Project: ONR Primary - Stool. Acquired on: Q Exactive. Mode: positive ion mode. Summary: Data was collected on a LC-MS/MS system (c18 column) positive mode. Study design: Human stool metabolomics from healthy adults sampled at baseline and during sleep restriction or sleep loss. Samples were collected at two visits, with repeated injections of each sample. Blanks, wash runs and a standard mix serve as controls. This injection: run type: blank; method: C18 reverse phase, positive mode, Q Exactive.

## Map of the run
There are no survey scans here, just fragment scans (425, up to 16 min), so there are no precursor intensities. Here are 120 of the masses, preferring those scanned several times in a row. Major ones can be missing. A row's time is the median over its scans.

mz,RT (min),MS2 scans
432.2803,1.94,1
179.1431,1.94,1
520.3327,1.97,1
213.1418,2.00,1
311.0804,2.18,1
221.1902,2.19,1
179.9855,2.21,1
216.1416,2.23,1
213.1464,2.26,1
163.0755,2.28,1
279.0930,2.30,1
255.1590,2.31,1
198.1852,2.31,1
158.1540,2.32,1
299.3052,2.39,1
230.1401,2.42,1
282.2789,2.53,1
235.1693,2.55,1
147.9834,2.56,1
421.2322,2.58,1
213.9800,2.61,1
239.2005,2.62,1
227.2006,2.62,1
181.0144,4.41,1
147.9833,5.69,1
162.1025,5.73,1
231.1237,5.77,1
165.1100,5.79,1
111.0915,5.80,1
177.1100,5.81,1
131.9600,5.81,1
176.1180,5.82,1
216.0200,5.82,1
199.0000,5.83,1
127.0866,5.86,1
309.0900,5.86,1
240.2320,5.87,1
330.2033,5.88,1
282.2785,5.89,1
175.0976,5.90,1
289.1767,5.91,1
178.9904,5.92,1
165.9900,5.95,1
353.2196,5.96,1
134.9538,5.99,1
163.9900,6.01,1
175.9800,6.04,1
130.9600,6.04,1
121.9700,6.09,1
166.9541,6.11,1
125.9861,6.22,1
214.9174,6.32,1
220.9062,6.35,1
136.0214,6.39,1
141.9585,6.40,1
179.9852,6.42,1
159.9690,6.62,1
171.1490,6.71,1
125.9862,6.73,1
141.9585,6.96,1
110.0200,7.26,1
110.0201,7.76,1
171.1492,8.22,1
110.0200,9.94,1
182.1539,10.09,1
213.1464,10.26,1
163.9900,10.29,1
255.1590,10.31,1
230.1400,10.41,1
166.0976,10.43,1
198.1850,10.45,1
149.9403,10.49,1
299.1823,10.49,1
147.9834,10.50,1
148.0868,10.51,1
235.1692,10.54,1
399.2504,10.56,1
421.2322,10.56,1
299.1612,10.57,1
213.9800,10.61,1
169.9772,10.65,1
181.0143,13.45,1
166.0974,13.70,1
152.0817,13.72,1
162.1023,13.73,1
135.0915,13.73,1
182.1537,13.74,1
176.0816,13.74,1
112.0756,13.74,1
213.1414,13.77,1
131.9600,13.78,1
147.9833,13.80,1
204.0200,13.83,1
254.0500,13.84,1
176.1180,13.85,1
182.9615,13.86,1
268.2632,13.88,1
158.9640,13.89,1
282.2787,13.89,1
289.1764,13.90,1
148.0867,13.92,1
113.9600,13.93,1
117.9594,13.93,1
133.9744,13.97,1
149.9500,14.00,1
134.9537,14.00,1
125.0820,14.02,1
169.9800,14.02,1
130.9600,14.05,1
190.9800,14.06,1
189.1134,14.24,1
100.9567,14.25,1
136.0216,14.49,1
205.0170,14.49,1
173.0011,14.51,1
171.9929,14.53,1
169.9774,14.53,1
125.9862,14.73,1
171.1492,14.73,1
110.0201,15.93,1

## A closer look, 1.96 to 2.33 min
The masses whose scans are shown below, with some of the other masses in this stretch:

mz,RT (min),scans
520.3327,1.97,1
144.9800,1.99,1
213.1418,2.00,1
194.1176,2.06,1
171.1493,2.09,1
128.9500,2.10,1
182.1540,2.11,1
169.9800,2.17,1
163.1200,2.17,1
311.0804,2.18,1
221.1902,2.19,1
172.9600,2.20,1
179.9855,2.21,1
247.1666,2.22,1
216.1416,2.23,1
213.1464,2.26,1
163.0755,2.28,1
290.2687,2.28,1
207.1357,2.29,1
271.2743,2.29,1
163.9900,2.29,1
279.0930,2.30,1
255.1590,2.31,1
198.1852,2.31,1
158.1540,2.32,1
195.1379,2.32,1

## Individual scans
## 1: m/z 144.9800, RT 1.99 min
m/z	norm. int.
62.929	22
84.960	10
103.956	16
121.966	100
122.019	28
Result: Reads as inorganic or metal-containing ion.

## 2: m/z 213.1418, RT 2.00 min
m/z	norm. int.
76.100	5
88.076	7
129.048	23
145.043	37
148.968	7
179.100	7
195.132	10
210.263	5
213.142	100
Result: Mass differences fit H2O to 195.132. Formula: undetermined. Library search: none.

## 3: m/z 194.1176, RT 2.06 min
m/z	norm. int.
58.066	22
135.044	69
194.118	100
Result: Tentatively (4-carboxyphenyl)methyl-trimethylazanium, C[N+](C)(C)Cc1ccc(C(=O)O)cc1 or a related isomer (C11H16NO2, [M]+).
Chance of each structure for C11H16NO2 [M]+: (4-carboxyphenyl)methyl-trimethylazanium, C[N+](C)(C)Cc1ccc(C(=O)O)cc1: 0.35; (3-carboxyphenyl)methyl-trimethylazanium, C[N+](C)(C)Cc1cccc(C(=O)O)c1: 0.06; something else: 0.59
Peak formulas, by exact mass: 194.118 precursor; 135.044 C8H7O2+ (loss of C3H9N); 58.066 C3H8N+

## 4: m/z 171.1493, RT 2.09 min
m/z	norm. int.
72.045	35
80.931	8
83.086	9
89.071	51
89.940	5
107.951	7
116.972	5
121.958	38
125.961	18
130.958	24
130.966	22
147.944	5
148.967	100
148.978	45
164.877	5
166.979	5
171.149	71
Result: Ion C9H19N2O+, likely [M+H]+ of C9H18N2O; structure open. Much of the strong signal is not assigned to this ion.

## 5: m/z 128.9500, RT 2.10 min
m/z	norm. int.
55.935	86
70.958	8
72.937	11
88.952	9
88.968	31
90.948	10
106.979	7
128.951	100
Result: Reads as inorganic or metal-containing ion.

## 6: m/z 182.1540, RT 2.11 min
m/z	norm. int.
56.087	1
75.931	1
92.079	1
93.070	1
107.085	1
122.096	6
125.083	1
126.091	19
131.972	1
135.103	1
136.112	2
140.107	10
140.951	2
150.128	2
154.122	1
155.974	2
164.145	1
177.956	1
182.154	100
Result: Ion C11H20NO+, likely [M+H]+ of C11H19NO; structure open.
Peak formulas, by exact mass: 182.154 precursor; 154.122 C9H16NO+ (loss of C2H4); 150.128 C10H16N+ (loss of CH4O); 140.107 C8H14NO+ (loss of C3H6); 136.112 C9H14N+ (loss of C2H6O); 126.091 C7H12NO+ (loss of C4H8); 122.096 C8H12N+ (loss of C3H8O); 107.085 C8H11+ (loss of C3H9NO); 93.070 C7H9+ (loss of C4H11NO)

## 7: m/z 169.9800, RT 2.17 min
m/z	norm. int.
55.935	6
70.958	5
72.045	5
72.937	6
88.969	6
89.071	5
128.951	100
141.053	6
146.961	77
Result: Reads as inorganic or metal-containing ion.

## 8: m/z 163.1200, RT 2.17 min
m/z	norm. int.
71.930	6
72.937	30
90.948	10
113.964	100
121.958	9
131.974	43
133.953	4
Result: Reads as inorganic or metal-containing ion.

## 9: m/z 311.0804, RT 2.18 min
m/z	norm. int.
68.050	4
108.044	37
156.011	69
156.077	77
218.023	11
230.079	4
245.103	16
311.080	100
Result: Putatively Sulfadimethoxine (C12H14N4O4S, [M+H]+): COc1cc(NS(=O)(=O)c2ccc(N)cc2)nc(OC)n1 Isomers are not excluded. (Benzene and substituted derivatives).
Peak formulas, by exact mass: 311.080 precursor; 245.103 C12H13N4O2+ (loss of H2O2S); 218.023 C6H8N3O4S+ (loss of C6H7N); 156.077 C6H10N3O2+; 156.011 C6H6NO2S+; 108.044 C6H6NO+

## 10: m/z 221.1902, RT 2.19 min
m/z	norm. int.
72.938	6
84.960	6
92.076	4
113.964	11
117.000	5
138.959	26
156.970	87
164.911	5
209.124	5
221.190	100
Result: Reads as inorganic or metal-containing ion.

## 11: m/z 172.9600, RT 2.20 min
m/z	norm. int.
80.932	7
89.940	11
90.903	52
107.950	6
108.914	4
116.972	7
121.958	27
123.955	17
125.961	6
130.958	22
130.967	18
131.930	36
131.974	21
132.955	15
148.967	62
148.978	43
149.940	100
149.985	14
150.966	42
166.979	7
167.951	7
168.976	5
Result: Reads as inorganic or metal-containing ion.

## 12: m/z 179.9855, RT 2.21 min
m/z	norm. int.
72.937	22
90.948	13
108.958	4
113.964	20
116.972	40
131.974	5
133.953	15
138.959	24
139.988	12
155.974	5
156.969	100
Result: Likely iron adduct ion: FeC5H6N3O+.

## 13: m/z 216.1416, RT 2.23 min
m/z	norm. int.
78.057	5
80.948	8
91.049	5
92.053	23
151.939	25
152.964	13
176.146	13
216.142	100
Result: Tentative composition C11H22NOS+. A better scan would help confirm this.

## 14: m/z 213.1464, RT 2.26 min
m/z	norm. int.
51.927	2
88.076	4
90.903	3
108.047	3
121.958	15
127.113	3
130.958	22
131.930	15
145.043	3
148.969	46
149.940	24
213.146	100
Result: Reads as inorganic or metal-containing ion.

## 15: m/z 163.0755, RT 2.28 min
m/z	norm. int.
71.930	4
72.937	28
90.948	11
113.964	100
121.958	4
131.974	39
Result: Ion formula C10H11O2+; adduct and structure open. Much of the strong signal is not assigned to this ion.

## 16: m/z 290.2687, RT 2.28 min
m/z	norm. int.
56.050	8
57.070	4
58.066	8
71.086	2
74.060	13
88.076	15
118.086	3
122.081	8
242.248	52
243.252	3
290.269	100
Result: Ion formula C16H36NO3+; adduct and structure open. Likely class: Organonitrogen compounds.
Peak formulas, by exact mass: 290.269 precursor; 242.248 C15H32NO+ (loss of CH4O2); 122.081 C4H12NO3+; 118.086 C5H12NO2+; 88.076 C4H10NO+; 74.060 C3H8NO+; 71.086 C5H11+; 58.066 C3H8N+; 57.070 C4H9+; 56.050 C3H6N+

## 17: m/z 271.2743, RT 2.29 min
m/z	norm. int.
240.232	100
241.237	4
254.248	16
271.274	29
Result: Ion C16H35N2O+, likely [M+H]+ of C16H34N2O; structure open.
Peak formulas, by exact mass: 271.274 precursor; 254.248 C16H32NO+ (loss of NH3); 240.232 C15H30NO+ (loss of CH5N)

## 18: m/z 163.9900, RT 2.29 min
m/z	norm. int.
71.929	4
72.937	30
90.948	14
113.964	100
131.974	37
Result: Reads as inorganic or metal-containing ion.

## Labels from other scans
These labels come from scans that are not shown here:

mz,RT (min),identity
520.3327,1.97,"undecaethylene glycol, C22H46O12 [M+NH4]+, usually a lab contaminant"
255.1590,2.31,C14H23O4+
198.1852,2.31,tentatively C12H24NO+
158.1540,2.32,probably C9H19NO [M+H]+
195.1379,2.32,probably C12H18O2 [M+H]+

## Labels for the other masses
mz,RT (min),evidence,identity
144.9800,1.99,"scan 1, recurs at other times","probably an inorganic or metal-containing ion (perhaps background, or a peak's tail)"
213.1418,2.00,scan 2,unknown
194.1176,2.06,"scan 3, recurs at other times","tentatively (4-carboxyphenyl)methyl-trimethylazanium or an isomer, C11H16NO2 [M]+, usually a lab contaminant (perhaps background, or a peak's tail)"
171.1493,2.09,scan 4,probably C9H18N2O [M+H]+ (the spectrum may be mixed)
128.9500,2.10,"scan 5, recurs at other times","probably an inorganic or metal-containing ion (perhaps background, or a peak's tail)"
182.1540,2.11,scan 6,probably C11H19NO [M+H]+
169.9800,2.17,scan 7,probably an inorganic or metal-containing ion
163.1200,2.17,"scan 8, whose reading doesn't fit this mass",unknown
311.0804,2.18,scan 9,"putatively Sulfadimethoxine, C12H14N4O4S [M+H]+, often an added standard"
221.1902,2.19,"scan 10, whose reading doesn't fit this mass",unknown
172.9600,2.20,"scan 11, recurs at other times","probably an inorganic or metal-containing ion (perhaps background, or a peak's tail)"
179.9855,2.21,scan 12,probably an iron adduct ion
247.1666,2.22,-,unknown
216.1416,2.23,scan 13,tentatively C11H22NOS+
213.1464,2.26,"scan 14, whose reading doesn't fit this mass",unknown
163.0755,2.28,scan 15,probably C10H11O2+ (the spectrum may be mixed)
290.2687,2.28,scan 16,C16H36NO3+
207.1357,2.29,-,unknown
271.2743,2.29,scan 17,probably C16H34N2O [M+H]+
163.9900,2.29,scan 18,probably an inorganic or metal-containing ion
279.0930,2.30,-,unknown